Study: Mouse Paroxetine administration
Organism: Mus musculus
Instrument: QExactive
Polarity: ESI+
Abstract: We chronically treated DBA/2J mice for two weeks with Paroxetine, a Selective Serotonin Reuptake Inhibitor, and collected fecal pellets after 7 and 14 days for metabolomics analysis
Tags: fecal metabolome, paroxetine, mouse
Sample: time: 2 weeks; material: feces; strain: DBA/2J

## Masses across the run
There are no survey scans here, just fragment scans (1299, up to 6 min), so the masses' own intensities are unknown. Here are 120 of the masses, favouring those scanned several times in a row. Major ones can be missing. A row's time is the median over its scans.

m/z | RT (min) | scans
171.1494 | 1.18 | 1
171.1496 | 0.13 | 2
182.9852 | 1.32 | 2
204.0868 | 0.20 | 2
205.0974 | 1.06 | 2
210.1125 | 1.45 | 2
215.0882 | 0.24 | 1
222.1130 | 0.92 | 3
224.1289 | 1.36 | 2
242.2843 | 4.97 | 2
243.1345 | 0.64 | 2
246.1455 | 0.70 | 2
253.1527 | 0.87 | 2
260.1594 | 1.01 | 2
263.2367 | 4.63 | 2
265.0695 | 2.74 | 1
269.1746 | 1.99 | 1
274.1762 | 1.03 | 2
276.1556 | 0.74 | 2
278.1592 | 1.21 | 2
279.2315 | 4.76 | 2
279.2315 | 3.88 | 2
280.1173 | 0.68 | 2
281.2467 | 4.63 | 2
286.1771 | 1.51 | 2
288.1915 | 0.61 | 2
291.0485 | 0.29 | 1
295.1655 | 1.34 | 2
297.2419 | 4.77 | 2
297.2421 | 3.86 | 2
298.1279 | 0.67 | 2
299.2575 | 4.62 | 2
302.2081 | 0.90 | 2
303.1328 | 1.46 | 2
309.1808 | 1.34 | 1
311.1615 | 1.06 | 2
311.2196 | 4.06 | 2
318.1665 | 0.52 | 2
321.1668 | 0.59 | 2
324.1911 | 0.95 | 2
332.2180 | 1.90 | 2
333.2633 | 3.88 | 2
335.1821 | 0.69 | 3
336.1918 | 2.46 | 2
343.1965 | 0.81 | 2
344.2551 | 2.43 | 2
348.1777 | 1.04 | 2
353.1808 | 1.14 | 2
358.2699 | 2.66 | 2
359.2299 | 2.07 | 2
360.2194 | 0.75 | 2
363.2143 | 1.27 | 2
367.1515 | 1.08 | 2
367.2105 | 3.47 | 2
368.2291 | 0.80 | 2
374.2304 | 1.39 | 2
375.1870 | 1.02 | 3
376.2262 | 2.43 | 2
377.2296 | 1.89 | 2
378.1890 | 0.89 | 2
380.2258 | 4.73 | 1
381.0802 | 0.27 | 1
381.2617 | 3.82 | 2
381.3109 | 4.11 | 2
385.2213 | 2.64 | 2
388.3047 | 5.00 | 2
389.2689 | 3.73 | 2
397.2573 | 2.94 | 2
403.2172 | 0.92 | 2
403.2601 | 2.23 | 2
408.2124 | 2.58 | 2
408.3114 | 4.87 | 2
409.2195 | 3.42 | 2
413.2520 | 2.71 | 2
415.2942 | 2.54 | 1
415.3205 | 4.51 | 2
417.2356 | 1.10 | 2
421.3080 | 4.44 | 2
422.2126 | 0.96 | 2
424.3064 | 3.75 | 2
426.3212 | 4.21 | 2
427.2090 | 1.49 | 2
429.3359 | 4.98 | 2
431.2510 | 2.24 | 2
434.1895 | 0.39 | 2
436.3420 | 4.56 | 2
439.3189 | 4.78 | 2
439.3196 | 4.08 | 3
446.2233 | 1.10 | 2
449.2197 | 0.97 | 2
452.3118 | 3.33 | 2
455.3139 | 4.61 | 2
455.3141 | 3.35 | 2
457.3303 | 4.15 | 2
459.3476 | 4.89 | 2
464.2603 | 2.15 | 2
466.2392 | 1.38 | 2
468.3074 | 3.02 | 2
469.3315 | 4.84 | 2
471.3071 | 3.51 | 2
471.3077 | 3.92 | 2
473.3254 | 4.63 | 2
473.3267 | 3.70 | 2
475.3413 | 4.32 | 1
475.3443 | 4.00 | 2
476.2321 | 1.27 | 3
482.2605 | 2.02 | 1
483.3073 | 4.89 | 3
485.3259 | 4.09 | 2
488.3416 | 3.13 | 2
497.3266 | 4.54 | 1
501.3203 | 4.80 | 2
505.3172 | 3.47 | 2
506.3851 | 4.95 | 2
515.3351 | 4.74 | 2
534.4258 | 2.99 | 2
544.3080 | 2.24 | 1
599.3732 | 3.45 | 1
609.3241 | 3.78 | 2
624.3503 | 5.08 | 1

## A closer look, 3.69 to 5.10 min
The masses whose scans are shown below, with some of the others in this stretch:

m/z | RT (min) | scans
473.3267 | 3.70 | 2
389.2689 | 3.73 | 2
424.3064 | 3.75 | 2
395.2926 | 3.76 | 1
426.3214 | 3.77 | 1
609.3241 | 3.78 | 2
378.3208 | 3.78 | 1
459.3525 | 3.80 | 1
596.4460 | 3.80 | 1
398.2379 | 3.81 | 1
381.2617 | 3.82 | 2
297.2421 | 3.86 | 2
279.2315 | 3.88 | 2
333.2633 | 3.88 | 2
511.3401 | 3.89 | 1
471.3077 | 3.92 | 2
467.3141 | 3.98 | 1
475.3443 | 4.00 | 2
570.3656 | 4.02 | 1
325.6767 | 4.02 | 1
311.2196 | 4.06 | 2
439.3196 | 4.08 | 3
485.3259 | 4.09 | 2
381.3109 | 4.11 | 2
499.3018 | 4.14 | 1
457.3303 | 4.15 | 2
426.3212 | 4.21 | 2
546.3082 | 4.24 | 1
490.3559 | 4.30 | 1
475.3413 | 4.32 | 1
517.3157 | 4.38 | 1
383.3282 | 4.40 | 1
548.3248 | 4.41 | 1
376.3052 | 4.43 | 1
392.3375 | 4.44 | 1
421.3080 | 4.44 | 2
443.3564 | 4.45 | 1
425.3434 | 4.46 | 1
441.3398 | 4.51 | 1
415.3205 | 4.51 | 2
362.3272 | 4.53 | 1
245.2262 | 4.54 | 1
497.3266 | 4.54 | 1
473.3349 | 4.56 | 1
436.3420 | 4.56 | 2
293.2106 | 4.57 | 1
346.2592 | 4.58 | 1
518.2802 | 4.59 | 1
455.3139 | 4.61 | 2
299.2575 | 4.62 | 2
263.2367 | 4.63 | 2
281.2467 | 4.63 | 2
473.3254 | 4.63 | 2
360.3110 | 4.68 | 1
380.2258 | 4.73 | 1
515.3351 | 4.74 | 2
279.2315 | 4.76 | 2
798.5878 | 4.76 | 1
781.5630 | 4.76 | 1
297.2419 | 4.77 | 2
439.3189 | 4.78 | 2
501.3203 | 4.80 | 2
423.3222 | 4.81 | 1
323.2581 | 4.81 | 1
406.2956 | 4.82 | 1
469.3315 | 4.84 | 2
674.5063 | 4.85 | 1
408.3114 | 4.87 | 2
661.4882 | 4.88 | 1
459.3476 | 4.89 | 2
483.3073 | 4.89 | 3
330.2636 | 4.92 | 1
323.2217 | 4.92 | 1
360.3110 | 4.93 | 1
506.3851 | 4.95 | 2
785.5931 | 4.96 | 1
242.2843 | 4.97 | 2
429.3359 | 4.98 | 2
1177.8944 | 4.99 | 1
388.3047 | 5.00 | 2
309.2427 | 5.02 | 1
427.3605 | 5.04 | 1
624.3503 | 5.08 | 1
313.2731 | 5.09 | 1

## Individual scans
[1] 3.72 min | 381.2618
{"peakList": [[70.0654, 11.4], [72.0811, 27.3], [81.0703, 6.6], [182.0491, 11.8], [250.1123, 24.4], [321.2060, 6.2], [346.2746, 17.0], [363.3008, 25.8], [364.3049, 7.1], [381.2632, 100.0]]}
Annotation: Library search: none. No confident formula. Low-mass fragments fit 81.0703 C6H9+, 72.0811 C4H10N+, 70.0654 C4H8N+.

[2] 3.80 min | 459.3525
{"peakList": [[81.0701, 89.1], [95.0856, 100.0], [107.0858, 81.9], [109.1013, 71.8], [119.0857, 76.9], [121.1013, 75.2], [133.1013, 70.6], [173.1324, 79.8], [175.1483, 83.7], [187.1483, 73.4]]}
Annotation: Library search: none. Candidate ion formulas, none certain: C23H47N4O5+ 0.14. Low-mass fragments fit 173.1324 C13H17+, 119.0857 C9H11+, 107.0858 C8H11+, 95.0856 C7H11+, 81.0701 C6H9+.

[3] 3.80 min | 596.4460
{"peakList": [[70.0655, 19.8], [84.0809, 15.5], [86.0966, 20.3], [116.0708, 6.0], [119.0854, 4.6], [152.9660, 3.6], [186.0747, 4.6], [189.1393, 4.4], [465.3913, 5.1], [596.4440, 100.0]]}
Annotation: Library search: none. No confident formula. Low-mass fragments fit 119.0854 C9H11+, 116.0708 C5H10NO2+, 86.0966 C5H12N+, 84.0809 C5H10N+, 70.0655 C4H8N+.

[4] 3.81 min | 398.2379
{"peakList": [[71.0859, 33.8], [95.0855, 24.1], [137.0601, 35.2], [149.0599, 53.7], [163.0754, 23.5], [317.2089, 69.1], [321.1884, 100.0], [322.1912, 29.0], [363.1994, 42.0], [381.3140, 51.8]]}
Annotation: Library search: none. No confident formula. Low-mass fragments fit 95.0855 C7H11+, 71.0859 C5H11+.

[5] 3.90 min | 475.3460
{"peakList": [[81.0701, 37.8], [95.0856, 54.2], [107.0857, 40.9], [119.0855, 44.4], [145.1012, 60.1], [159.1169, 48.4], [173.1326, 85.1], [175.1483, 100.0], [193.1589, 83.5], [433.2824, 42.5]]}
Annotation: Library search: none. Candidate ion formulas, none certain: C26H51O5S+ 0.13. Low-mass fragments fit 173.1326 C13H17+, 159.1169 C12H15+, 145.1012 C11H13+, 119.0855 C9H11+, 95.0856 C7H11+.

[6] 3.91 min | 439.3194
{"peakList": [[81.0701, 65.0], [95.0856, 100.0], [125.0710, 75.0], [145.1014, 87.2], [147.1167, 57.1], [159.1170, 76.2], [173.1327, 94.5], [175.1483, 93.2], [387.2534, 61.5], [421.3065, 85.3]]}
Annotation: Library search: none. Candidate ion formulas, none certain: C24H43N2O5+ 0.15. Low-mass fragments fit 173.1327 C13H17+, 159.1170 C12H15+, 145.1014 C11H13+, 95.0856 C7H11+, 81.0701 C6H9+.

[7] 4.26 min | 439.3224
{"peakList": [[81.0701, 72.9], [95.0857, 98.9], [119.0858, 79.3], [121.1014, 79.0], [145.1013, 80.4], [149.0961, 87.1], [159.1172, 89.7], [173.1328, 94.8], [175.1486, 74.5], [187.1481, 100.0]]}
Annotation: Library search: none. No confident formula. Low-mass fragments fit 173.1328 C13H17+, 159.1172 C12H15+, 145.1013 C11H13+, 119.0858 C9H11+, 95.0857 C7H11+.

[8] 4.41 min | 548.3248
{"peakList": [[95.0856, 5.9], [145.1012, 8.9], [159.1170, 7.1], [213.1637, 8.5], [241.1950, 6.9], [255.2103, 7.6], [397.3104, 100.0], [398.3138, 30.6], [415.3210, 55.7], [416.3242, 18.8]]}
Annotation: C27H50NO8S+; most likely C27H46O8S as [M+NH4]+. No structure assigned.

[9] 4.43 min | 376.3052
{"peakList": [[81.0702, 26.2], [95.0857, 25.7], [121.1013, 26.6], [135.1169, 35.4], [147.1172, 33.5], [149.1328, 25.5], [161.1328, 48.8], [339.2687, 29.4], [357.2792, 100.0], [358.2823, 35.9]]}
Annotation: Tentative composition C20H42NO5+. This ion alone may not settle the call.

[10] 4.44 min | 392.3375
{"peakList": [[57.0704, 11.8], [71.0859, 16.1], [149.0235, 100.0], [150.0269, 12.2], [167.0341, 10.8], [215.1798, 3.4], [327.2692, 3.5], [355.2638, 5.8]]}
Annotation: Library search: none. No confident formula. Low-mass fragments fit 71.0859 C5H11+, 57.0704 C4H9+.

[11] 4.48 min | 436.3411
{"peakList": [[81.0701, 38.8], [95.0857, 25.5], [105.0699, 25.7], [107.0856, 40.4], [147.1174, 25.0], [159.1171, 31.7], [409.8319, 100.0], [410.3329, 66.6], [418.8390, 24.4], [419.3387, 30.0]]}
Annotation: Ion formula C26H46NO4+; adduct and structure open.

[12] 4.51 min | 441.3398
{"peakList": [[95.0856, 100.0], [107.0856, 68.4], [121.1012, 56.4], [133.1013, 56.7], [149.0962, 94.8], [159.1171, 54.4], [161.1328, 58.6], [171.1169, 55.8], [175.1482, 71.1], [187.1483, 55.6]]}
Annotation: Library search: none. Candidate ion formulas, none certain: C26H49O3S+ 0.60. Low-mass fragments fit 161.1328 C12H17+, 133.1013 C10H13+, 121.1012 C9H13+, 107.0856 C8H11+, 95.0856 C7H11+.

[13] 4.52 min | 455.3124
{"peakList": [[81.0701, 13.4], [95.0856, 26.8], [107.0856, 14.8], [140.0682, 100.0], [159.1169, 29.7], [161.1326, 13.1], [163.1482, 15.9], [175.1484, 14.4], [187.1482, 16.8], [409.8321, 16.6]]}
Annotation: Ion formula C29H43O4+; adduct and structure open.

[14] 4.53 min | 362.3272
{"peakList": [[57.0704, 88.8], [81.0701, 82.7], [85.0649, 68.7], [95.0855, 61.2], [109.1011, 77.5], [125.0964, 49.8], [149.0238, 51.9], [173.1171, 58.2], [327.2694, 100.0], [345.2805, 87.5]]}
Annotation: Tentative composition C20H44NO4+. A better scan would help confirm this.

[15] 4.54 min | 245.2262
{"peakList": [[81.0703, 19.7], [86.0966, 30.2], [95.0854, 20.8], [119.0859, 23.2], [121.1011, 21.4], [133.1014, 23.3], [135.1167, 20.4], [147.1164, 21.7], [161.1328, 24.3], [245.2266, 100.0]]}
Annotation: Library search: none. No confident formula. Low-mass fragments fit 161.1328 C12H17+, 147.1164 C11H15+, 133.1014 C10H13+, 121.1011 C9H13+, 119.0859 C9H11+.

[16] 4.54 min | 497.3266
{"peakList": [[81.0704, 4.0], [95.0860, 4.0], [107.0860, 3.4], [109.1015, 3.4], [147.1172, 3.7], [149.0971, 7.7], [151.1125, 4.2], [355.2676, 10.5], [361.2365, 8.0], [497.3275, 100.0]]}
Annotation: Tentative composition C29H46NaO5+. A better scan would help confirm this.

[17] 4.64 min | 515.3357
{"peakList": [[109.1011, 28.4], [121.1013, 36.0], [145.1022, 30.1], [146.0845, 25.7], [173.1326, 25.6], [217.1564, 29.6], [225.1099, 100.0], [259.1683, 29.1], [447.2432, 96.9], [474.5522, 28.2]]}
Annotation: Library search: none. No confident formula. Low-mass fragments fit 173.1326 C13H17+, 145.1022 C11H13+, 121.1013 C9H13+, 109.1011 C8H13+.

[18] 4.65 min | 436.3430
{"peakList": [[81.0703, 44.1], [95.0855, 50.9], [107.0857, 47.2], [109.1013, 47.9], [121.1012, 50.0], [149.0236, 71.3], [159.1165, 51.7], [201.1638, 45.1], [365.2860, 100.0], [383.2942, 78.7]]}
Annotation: Tentative composition C26H46NO4+.
Structure candidates for C26H42O4 [M+NH4]+, most likely first: C=C1C(=CC=C2CCCC3(C)C2CCC3C(O)CCCC(C)(C)O)CC(O)CC1O: 6% | CC=C1C(O)C2C(CCC3(C)C(C(C)CCC(=O)O)CCC23)C2(C)CCC(O)CC12: 5% | other: 89%

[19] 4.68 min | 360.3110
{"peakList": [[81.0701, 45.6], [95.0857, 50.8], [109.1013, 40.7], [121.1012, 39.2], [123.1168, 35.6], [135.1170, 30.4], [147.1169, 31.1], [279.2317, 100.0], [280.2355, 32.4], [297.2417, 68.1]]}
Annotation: C20H42NO4+; most likely C20H38O4 as [M+NH4]+. No structure assigned. A better scan would help confirm this.

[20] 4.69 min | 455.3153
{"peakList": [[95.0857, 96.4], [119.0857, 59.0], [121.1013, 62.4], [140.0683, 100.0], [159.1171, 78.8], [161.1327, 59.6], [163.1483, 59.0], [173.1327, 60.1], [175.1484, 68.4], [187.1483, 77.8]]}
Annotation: Ion formula C29H43O4+; adduct and structure open.

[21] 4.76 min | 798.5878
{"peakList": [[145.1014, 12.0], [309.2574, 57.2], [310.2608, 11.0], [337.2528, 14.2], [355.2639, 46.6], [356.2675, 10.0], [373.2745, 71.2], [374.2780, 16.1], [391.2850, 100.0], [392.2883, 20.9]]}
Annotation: [2M+NH4]+ of C24H38O4; probably 12-Ketolithocholic acid, CC(CCC(=O)O)C1CCC2C3CCC4CC(O)CCC4(C)C3CC(=O)C12C or a near isomer. Likely class: Steroids and steroid derivatives. This ion alone may not settle the call.

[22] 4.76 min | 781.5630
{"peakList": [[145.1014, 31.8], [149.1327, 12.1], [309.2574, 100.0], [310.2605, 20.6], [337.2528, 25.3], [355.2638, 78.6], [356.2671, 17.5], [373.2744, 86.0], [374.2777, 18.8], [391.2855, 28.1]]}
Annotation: Elutes with scan 21, and the two masses fit one molecule, C24H38O4, as [2M+NH4]+ there and [2M+H]+ here. The ion is then C48H77O8+.

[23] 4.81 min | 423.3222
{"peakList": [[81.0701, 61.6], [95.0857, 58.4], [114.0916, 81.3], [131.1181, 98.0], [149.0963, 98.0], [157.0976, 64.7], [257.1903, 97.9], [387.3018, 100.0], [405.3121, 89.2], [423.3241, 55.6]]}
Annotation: Tentative composition C24H43N2O4+. This ion alone may not settle the call.

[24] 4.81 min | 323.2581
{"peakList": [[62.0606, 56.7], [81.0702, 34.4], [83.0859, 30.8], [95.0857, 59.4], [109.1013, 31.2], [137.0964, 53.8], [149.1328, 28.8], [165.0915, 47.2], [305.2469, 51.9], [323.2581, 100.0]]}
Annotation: Ion formula C20H35O3+; adduct and structure open.

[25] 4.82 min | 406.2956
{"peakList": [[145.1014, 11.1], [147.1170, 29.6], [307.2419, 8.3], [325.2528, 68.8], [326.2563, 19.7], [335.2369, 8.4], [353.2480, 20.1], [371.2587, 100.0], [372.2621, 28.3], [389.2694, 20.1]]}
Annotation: C24H40NO4+; most likely C24H36O4 as [M+NH4]+. No structure assigned. Likely class: Steroids and steroid derivatives.
Structure candidates for C24H36O4 [M+NH4]+, most likely first: 3,12-Diketocholanic acid, CC(CCC(=O)O)C1CCC2C3CCC4CC(=O)CCC4(C)C3CC(=O)C12C: 45% | 3,7-Diketocholanic acid, CC(CCC(=O)O)C1CCC2C3C(=O)CC4CC(=O)CCC4(C)C3CCC12C: 7% | other: 48%

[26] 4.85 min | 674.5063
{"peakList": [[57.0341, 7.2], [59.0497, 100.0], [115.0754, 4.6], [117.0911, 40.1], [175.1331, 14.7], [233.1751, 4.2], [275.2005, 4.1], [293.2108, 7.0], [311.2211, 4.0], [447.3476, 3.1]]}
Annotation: [M+NH4]+ of C33H68O12: PPG (11), CC(O)COC(C)COC(C)COC(C)COC(C)COC(C)COC(C)COC(C)COC(C)COC(C)COC(C)CO. Likely class: Organooxygen compounds.
Structure candidates for C33H68O12 [M+NH4]+, most likely first: PPG (11), CC(O)COC(C)COC(C)COC(C)COC(C)COC(C)COC(C)COC(C)COC(C)COC(C)COC(C)CO: 94% | other: 6%

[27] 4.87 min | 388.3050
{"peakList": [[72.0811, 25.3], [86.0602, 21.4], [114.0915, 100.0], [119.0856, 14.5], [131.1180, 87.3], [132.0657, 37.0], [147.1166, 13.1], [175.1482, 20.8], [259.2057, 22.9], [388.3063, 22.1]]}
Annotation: Tentative composition C21H42NO5+.

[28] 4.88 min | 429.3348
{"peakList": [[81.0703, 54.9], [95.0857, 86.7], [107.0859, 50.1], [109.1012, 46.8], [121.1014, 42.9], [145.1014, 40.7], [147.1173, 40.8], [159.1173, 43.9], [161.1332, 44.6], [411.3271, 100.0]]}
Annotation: Ion formula C28H45O3+; adduct and structure open.

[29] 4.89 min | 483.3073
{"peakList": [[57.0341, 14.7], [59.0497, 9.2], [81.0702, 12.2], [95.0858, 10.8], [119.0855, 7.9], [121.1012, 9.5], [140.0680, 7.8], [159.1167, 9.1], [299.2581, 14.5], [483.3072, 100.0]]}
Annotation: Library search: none. Candidate ion formulas, none certain: C25H43N2O7+ 0.61; C23H48O8P+ 0.20; C30H43O5+ 0.13. Top candidate: [M+H]+ of C25H42N2O7. Low-mass fragments fit 121.1012 C9H13+, 95.0858 C7H11+, 81.0702 C6H9+, 59.0497 C3H7O+, 57.0341 C3H5O+.

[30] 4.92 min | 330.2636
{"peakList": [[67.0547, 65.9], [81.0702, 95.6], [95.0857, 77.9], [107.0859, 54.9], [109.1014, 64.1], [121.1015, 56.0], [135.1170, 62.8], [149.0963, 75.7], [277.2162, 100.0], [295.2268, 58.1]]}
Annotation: Ion formula C18H36NO4+; adduct and structure open.

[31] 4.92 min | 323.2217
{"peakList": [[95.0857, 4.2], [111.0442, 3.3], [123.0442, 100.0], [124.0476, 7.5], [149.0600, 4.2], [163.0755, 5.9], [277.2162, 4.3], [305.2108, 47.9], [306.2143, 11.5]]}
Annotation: C19H31O4+; most likely C19H30O4 as [M+H]+. No structure assigned.
Structure candidates for C19H30O4 [M+H]+, most likely first: O=C(O)CCCCCCCCCCCCc1cc(O)cc(O)c1 (in silico): 17% | other: 83%

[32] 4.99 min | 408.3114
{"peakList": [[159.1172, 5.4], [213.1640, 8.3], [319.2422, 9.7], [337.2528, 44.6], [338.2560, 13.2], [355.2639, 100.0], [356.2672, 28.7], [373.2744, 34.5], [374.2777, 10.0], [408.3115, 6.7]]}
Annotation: [M+NH4]+ of C24H38O4; a weak lead is 7alpha-hydroxy-3-oxo-5beta-cholan-24-oate, CC(CCC(=O)O)C1CCC2C3C(O)CC4CC(=O)CCC4(C)C3CCC12C or something close to it. Likely class: Steroids and steroid derivatives.

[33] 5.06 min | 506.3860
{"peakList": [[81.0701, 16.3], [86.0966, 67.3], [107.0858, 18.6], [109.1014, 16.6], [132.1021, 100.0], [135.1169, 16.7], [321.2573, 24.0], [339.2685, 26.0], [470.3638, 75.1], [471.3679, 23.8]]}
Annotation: [M+H]+ of C30H51NO5; probably leucinodeoxycholic acid, CC(C)CC(NC(=O)CCC(C)C1CCC2C3CCC4CC(O)CCC4(C)C3CC(O)C12C)C(=O)O or a near isomer. Likely class: Steroids and steroid derivatives.

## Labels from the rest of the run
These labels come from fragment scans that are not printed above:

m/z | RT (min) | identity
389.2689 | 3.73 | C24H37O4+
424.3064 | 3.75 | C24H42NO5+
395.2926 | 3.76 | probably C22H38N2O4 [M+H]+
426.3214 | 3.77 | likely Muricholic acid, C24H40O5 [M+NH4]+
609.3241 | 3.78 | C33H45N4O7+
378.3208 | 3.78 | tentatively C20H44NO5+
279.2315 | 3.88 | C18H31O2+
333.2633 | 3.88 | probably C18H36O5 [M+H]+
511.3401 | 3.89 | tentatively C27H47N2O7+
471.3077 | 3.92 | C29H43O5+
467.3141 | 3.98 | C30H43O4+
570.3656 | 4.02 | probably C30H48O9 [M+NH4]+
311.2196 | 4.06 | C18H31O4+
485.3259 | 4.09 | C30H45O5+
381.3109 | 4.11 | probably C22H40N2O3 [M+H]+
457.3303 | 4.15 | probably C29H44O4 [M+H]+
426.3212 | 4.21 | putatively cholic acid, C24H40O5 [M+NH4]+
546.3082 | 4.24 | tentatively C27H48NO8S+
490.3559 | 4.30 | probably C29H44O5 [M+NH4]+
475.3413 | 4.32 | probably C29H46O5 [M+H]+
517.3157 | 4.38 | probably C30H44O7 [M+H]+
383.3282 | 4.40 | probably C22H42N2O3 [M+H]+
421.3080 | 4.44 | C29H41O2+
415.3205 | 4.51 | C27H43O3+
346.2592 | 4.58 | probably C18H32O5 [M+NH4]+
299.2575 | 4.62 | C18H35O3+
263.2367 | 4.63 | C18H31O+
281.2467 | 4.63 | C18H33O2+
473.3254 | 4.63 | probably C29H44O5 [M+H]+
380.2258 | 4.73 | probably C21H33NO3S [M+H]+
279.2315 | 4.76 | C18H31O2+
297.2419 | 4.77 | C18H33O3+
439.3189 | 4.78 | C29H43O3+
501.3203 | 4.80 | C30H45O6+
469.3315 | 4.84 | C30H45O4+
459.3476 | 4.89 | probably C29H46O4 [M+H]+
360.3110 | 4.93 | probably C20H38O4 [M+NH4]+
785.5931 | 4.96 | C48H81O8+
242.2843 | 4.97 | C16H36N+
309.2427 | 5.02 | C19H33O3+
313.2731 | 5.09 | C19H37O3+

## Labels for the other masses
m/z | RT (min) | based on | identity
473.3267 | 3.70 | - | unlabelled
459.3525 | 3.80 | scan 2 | unlabelled
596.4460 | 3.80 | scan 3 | unlabelled
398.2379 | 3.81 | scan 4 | unlabelled
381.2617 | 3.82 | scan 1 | unlabelled
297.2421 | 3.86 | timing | probably [M+H-2H2O]+ of the molecule that gives 333.2633 (C18H36O5)
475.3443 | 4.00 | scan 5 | unlabelled
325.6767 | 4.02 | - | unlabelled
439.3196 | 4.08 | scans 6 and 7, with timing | probably [M+H-H2O]+ of the molecule that gives 457.3303 (C29H44O4)
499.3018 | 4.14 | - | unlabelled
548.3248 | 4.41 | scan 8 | probably C27H46O8S [M+NH4]+
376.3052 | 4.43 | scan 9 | tentatively C20H42NO5+
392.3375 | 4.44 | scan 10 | unlabelled
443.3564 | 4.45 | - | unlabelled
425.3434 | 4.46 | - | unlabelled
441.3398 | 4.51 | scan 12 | unlabelled
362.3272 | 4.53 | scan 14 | tentatively C20H44NO4+
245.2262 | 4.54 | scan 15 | unlabelled
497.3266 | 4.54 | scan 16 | tentatively C29H46NaO5+
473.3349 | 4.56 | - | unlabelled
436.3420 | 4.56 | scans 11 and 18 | C26H46NO4+
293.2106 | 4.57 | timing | probably [M+H-2H2O]+ of the molecule that gives 346.2592 (C18H32O5)
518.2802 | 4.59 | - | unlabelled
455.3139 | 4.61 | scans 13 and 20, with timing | probably [M+H-H2O]+ of the molecule that gives 473.3254 (C29H44O5)
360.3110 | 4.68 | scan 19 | probably C20H38O4 [M+NH4]+
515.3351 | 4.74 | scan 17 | unlabelled
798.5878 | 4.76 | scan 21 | likely 12-Ketolithocholic acid or an isomer, C24H38O4 [2M+NH4]+
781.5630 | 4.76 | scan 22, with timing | probably [2M+H]+ of the molecule that gives 798.5878 (likely 12-Ketolithocholic acid or an isomer)
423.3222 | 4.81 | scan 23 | tentatively C24H43N2O4+
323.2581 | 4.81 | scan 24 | C20H35O3+
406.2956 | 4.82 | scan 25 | probably C24H36O4 [M+NH4]+
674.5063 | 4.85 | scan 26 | PPG (11), C33H68O12 [M+NH4]+, usually a lab contaminant
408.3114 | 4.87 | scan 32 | tentatively 7alpha-hydroxy-3-oxo-5beta-cholan-24-oate or an isomer, C24H38O4 [M+NH4]+
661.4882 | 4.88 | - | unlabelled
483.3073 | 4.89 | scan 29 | unlabelled
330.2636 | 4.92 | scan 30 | C18H36NO4+
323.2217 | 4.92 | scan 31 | probably C19H30O4 [M+H]+
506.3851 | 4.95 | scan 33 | likely leucinodeoxycholic acid or an isomer, C30H51NO5 [M+H]+
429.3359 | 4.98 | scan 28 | C28H45O3+
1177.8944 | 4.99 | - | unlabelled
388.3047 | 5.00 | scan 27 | tentatively C21H42NO5+
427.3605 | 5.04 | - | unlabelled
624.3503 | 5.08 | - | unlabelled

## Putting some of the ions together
- At 3.88 min, 2 masses probably come from one molecule, C18H36O5: 333.2633 [M+H]+ and 297.2421 [M+H-2H2O]+.
- At 4.15 min, 2 masses probably come from one molecule, C29H44O4: 457.3303 [M+H]+ and 439.3196 [M+H-H2O]+.
- At 4.58 min, 2 masses probably come from one molecule, C18H32O5: 346.2592 [M+NH4]+ and 293.2106 [M+H-2H2O]+.
- At 4.63 min, 2 masses probably come from one molecule, C29H44O5: 473.3254 [M+H]+ and 455.3139 [M+H-H2O]+.
- At 4.76 min, 2 masses probably come from one molecule, likely 12-Ketolithocholic acid or an isomer (C24H38O4): 798.5878 [2M+NH4]+ and 781.5630 [2M+H]+.